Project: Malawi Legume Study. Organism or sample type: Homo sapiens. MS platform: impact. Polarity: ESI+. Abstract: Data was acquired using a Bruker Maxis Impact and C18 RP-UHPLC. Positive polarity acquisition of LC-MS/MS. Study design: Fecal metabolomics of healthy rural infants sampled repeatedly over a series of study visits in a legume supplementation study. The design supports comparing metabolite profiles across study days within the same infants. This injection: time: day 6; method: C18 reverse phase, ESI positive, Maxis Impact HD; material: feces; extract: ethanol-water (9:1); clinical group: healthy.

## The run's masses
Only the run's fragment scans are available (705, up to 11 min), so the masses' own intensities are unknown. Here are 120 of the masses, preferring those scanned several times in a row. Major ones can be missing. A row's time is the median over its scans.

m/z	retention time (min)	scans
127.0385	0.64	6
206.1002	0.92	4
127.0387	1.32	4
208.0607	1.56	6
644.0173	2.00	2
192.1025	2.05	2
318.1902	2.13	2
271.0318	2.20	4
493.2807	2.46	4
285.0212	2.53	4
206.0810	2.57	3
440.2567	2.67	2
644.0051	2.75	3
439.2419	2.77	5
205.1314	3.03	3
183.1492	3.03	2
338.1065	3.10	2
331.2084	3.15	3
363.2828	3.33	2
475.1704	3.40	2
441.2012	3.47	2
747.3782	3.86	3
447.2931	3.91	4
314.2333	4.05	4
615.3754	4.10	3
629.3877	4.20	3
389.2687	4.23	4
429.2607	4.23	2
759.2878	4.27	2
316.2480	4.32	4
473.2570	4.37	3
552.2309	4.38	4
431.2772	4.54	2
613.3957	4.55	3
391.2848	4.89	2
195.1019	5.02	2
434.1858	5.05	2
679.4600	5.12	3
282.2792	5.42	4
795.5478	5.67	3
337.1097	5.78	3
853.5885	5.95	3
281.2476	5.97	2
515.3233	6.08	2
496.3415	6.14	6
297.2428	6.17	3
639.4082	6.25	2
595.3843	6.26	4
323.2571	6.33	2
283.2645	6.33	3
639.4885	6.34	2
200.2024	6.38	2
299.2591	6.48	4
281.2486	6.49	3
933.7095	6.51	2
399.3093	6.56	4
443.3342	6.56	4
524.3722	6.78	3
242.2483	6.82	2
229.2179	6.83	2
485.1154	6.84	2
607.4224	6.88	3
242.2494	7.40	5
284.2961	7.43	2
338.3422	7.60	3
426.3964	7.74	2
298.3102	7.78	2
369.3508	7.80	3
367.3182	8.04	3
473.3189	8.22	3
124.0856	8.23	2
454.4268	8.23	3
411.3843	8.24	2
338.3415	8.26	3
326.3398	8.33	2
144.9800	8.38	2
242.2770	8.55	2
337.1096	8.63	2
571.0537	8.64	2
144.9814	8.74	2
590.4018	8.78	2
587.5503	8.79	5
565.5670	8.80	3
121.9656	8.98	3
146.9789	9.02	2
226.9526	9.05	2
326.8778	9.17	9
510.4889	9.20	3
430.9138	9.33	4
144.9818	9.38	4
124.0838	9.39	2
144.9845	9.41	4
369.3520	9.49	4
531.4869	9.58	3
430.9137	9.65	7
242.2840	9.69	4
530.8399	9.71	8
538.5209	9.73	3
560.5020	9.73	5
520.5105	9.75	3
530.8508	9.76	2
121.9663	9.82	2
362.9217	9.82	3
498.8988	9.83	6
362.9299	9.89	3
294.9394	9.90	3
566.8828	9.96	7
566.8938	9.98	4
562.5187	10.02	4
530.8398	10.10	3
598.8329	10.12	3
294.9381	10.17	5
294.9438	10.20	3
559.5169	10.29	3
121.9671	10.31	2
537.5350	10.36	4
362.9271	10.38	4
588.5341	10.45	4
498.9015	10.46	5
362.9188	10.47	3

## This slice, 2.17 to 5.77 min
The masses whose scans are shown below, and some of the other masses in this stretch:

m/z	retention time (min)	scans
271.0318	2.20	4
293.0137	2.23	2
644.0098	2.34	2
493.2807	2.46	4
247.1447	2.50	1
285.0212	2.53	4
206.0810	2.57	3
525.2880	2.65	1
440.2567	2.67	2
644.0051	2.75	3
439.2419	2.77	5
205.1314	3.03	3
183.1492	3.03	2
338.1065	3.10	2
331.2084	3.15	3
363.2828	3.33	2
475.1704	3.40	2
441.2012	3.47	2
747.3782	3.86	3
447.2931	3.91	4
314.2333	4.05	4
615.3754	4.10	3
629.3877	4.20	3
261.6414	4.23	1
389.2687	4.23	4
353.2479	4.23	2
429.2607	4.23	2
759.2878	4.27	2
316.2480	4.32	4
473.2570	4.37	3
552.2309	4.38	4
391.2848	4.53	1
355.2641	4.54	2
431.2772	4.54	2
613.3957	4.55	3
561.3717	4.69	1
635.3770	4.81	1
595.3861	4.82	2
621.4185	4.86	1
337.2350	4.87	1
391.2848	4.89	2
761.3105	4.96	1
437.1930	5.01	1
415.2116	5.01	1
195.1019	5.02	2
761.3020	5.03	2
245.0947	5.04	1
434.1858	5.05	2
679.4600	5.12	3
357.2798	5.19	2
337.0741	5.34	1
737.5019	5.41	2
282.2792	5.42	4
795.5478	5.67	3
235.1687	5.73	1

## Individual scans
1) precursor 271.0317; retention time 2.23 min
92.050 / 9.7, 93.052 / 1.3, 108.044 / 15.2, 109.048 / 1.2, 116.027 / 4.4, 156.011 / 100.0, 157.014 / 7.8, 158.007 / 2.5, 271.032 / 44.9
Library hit: sulfamethizole; C9H10N4O2S2; [M+H]+; Cc1nnc(NS(=O)(=O)c2ccc(N)cc2)s1.
Peaks:
  271.032 precursor
  156.011 C6H6NO2S+ from *S(=O)(=O)c1ccc(N)cc1
  116.027 C3H6N3S+ loss of C6H5NO2S
  108.044 C6H6NO+ loss of C3H5N3OS2
  92.050 C6H6N+ from *c1ccc(N)cc1

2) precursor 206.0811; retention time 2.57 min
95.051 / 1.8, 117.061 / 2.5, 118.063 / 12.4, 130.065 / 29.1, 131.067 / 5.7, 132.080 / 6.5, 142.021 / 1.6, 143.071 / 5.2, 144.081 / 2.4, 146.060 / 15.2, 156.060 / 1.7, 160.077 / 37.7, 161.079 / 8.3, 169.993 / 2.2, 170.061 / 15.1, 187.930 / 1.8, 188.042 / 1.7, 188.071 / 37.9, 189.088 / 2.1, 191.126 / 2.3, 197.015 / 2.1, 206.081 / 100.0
C11H11NO3, [M+H]+: Indolelactic acid or an isomer (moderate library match). O=C(O)C(O)Cc1c[nH]c2ccccc12. Class: Organoheterocyclic compounds / Indoles and derivatives.
Peaks:
  206.081 precursor
  188.071 C11H10NO2+ loss of H2O
  170.061 C11H8NO+ loss of 2 H2O
  160.077 C10H10NO+ loss of CH2O2
  146.060 C9H8NO+ loss of C2H4O2
  144.081 C10H10N+ loss of CH2O3
  132.080 C9H10N+ loss of C2H2O3
  130.065 C9H8N+ loss of C2H4O3

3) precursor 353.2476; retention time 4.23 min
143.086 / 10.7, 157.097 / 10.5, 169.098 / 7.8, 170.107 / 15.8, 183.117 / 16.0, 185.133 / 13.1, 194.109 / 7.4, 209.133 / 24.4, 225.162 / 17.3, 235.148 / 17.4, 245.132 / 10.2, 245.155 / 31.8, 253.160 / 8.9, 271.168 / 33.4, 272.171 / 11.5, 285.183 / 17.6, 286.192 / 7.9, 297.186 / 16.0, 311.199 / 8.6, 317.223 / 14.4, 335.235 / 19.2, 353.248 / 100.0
Tentative composition C24H33O2+. Possibly formed in the source. Estimated probability 0.83.
Peaks:
  353.248 precursor
  335.235 C24H31O+ loss of H2O
  311.199 C21H27O2+ loss of C3H6
  297.186 C20H25O2+ loss of C4H8
  285.183 C19H25O2+ loss of C5H8
  271.168 C18H23O2+ loss of C6H10
  253.160 C18H21O+ loss of C6H12O
  245.155 C16H21O2+ loss of C8H12
  235.148 C18H19+ loss of C6H14O2
  209.133 C16H17+ loss of C8H16O2
  185.133 C14H17+ loss of C10H16O2
  183.117 C14H15+ loss of C10H18O2
  143.086 C11H11+

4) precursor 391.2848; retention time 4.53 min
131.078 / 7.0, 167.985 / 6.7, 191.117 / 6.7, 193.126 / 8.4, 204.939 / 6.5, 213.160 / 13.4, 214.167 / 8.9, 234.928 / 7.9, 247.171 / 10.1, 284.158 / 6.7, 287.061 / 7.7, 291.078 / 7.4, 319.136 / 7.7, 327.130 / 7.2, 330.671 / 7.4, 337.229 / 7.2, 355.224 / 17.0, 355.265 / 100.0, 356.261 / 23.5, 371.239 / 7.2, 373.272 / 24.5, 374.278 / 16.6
Composition C24H39O4+; not identified further. Estimated probability 1.00.
Peaks:
  373.272 C24H37O3+ loss of H2O
  355.265 C24H35O2+ loss of 2 H2O
  247.171 C16H23O2+ loss of C8H16O2

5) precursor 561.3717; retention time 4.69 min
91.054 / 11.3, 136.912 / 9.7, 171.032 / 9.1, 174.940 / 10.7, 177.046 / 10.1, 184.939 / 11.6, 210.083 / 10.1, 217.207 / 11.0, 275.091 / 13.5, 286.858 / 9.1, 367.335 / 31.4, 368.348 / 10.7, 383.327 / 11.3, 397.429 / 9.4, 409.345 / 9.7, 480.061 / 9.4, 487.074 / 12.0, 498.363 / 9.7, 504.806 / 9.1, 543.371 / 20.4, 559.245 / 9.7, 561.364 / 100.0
Small ions: 91.054 C7H7+.

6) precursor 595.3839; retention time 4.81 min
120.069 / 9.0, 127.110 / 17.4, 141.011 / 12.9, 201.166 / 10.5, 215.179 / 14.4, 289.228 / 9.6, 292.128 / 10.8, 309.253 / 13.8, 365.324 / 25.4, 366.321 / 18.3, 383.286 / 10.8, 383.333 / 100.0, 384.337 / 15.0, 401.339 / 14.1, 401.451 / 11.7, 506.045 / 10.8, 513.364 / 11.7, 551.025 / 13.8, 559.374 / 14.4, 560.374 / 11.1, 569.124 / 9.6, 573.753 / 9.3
Composition C33H55O9+; not identified further.

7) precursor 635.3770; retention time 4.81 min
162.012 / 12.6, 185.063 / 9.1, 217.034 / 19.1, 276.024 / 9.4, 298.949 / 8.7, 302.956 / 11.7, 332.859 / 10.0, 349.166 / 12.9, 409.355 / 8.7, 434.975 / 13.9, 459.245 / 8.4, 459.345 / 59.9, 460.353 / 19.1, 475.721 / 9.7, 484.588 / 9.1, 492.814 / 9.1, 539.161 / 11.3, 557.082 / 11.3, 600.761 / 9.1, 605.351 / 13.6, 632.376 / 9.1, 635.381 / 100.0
Tentative composition C33H56NaO10+.

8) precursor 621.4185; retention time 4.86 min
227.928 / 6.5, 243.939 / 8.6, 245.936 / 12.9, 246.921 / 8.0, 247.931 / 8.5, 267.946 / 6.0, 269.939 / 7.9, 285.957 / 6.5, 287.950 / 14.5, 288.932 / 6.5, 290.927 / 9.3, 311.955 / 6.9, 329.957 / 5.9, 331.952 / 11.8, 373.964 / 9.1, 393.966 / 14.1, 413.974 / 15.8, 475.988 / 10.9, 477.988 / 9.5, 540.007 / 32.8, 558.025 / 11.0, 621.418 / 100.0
Composition C30H62NaO11+; not identified further. This ion alone may not settle the call. Much of the strong signal is not assigned to this ion.

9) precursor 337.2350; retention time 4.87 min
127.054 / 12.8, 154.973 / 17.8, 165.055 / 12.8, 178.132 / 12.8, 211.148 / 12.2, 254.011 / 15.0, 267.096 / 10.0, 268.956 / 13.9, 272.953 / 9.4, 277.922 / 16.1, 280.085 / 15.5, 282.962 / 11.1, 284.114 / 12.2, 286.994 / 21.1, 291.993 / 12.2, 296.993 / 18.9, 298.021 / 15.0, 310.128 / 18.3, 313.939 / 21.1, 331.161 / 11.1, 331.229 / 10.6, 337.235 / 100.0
Tentative composition C20H33O4+. A better scan would help confirm this.

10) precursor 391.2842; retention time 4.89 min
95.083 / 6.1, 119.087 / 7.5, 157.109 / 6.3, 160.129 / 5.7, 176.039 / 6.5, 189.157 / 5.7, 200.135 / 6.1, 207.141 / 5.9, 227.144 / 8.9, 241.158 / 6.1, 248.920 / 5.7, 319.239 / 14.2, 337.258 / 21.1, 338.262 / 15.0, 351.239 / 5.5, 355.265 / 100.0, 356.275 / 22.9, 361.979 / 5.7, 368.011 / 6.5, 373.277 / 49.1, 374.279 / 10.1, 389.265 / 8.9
Composition C24H39O4+; not identified further. Estimated probability 1.00. Class: Steroids and steroid derivatives.
Peaks:
  373.277 C24H37O3+ loss of H2O
  355.265 C24H35O2+ loss of 2 H2O

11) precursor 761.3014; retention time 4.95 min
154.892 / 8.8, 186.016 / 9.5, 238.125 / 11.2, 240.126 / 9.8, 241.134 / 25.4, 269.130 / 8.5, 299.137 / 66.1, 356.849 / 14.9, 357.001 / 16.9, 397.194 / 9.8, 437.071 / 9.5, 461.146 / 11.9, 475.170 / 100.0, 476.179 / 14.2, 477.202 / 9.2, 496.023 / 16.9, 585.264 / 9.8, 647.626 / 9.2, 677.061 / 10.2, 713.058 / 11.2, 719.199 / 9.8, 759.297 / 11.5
Tentative composition C39H45N4O12+. Estimated probability 0.51. Class: Tetrapyrroles and derivatives.
Peaks:
  269.130 C16H17N2O2+
  241.134 C15H17N2O+

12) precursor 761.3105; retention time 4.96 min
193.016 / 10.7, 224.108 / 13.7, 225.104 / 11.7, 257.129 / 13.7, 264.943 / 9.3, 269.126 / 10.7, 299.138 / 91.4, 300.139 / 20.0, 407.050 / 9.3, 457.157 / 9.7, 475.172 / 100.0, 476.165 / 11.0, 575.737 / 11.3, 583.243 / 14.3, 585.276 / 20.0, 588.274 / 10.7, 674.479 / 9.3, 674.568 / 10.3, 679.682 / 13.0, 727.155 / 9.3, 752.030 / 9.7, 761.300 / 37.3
Losses from the precursor: C6H8O6 to 585.276.

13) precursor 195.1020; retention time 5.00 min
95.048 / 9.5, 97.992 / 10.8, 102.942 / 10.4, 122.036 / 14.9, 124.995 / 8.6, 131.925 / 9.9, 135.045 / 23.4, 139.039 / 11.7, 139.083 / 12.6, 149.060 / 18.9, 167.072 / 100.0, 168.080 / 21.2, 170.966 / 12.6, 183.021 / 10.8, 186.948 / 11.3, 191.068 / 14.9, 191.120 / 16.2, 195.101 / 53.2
Likely formula C11H14O3 ([M+H]+, ion C11H15O3+).

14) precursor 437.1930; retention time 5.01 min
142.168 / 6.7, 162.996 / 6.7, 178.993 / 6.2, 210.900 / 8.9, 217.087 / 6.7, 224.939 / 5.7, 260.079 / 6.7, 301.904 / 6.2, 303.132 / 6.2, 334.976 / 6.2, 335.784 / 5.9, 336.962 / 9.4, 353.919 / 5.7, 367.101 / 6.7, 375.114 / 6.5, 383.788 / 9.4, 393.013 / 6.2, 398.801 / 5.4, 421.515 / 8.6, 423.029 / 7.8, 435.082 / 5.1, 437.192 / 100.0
Tentative composition C24H30NaO6+. This ion alone may not settle the call.

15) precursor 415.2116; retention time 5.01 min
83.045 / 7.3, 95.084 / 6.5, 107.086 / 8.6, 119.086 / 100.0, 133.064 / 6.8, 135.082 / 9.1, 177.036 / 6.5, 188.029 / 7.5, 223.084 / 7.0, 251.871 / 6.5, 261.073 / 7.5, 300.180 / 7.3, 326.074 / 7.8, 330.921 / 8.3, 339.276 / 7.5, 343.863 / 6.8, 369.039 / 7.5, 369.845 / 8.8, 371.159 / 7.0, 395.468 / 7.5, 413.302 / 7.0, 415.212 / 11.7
Likely formula C24H30O6 ([M+H]+, ion C24H31O6+). Estimated probability 0.77.
Peaks:
  415.212 precursor
  135.082 C9H11O+
  133.064 C9H9O+
  119.086 C9H11+
  107.086 C8H11+

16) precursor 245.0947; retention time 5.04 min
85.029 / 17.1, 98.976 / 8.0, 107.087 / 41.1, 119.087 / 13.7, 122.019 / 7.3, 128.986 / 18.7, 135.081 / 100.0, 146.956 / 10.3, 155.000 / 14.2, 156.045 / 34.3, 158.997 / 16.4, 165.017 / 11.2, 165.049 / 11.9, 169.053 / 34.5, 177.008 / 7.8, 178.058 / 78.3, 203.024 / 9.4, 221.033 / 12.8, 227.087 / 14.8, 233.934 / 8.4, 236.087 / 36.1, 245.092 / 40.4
Small ions: 119.087 C9H11+, 107.087 C8H11+, 85.029 C4H5O2+.

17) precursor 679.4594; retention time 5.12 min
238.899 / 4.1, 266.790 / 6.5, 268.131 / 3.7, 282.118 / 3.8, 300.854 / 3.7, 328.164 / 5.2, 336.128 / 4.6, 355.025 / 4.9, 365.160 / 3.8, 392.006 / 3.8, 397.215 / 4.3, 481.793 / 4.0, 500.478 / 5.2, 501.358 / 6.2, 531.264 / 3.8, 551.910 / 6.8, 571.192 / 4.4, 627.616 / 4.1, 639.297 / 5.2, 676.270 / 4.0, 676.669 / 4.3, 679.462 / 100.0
Tentative composition C33H68NaO12+. This ion alone may not settle the call.

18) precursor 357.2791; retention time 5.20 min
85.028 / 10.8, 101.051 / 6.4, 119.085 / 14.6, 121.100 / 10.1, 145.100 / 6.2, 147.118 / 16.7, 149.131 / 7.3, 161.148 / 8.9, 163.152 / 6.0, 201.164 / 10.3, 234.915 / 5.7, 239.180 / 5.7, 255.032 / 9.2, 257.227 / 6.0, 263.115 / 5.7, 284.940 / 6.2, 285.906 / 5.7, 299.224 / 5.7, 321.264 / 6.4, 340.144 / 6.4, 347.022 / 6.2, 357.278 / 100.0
Tentative composition C24H37O2+.

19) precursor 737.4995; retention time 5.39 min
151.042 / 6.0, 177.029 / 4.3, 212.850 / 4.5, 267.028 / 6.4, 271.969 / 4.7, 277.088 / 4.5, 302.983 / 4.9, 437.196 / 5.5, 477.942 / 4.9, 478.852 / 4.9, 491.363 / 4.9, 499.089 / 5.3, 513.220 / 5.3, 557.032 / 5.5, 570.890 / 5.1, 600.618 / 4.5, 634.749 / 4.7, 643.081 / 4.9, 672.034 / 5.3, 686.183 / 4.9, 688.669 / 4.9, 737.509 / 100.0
Tentative composition C36H74NaO13+. This ion alone may not settle the call.

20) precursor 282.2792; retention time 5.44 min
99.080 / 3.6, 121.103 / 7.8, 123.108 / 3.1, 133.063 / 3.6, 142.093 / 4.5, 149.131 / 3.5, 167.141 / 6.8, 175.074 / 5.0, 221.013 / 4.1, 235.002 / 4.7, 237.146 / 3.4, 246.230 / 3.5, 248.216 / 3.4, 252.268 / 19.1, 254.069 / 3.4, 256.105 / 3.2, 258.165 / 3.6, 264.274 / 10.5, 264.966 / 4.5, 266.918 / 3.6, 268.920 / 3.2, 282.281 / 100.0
Tentative composition C18H36NO+.

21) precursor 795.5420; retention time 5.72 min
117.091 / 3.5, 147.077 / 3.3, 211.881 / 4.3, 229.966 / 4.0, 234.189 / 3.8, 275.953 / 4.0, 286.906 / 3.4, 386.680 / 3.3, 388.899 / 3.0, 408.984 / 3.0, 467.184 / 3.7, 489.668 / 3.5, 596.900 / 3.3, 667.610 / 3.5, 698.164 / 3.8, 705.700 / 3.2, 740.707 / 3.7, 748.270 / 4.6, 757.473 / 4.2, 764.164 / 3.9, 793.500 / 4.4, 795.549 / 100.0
Tentative composition C39H80NaO14+. This ion alone may not settle the call.

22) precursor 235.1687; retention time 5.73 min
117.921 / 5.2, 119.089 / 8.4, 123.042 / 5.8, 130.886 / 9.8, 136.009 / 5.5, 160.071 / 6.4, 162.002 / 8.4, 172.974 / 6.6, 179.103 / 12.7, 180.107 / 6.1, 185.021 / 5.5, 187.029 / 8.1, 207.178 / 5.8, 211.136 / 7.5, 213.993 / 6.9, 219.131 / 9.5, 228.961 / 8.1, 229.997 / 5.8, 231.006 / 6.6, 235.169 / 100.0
Tentative composition C15H23O2+. A better scan would help confirm this.

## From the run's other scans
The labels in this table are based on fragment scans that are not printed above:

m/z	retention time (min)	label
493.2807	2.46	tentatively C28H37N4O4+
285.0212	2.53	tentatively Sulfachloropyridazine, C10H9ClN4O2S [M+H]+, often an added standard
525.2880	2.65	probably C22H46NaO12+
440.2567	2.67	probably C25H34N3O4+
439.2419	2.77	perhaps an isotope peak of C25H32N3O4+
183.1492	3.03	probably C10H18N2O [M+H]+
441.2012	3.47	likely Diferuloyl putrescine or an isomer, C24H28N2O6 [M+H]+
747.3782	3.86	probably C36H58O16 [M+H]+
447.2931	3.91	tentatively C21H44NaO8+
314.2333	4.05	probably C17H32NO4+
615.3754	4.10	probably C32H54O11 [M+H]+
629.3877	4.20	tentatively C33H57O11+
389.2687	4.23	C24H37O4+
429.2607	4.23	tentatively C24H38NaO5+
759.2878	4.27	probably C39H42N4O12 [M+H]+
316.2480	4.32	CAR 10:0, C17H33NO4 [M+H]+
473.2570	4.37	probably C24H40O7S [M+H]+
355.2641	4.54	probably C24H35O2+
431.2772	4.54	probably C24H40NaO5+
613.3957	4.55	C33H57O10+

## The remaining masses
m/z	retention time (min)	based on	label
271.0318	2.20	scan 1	putatively sulfamethizole, C9H10N4O2S2 [M+H]+, often an added standard
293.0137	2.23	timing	probably [M+Na]+ of the molecule that gives 271.0318 (putatively sulfamethizole), often an added standard
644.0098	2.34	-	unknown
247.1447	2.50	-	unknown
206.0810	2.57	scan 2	tentatively Indolelactic acid or an isomer, C11H11NO3 [M+H]+
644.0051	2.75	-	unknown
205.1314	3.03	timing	probably [M+Na]+ of the molecule that gives 183.1492 (C10H18N2O)
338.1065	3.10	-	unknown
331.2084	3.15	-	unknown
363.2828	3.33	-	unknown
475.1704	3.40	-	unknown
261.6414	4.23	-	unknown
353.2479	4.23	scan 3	tentatively C24H33O2+
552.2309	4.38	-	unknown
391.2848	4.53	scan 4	C24H39O4+
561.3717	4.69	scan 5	unknown
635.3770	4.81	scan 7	tentatively C33H56NaO10+
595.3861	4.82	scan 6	probably C33H55O9+
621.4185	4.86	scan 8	probably C30H62NaO11+ (the spectrum may be mixed)
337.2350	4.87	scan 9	tentatively C20H33O4+
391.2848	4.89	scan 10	C24H39O4+
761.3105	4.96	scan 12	unknown
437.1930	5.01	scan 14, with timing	probably [M+Na]+ of the molecule that gives 415.2116 (C24H30O6)
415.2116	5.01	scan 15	probably C24H30O6 [M+H]+
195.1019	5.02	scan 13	probably C11H14O3 [M+H]+
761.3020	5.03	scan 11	tentatively C39H45N4O12+
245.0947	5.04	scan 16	unknown
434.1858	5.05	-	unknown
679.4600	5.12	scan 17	tentatively C33H68NaO12+
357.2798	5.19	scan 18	tentatively C24H37O2+
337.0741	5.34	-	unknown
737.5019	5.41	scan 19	tentatively C36H74NaO13+
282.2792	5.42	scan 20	tentatively C18H36NO+
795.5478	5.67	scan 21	tentatively C39H80NaO14+
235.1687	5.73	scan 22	tentatively C15H23O2+

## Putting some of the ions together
- At 2.20 min, 2 masses probably come from one molecule, putatively sulfamethizole (C9H10N4O2S2), often an added standard: 271.0318 [M+H]+ and 293.0137 [M+Na]+.
- At 3.03 min, 2 masses probably come from one molecule, C10H18N2O: 183.1492 [M+H]+ and 205.1314 [M+Na]+.
- At 5.01 min, 2 masses probably come from one molecule, C24H30O6: 415.2116 [M+H]+ and 437.1930 [M+Na]+.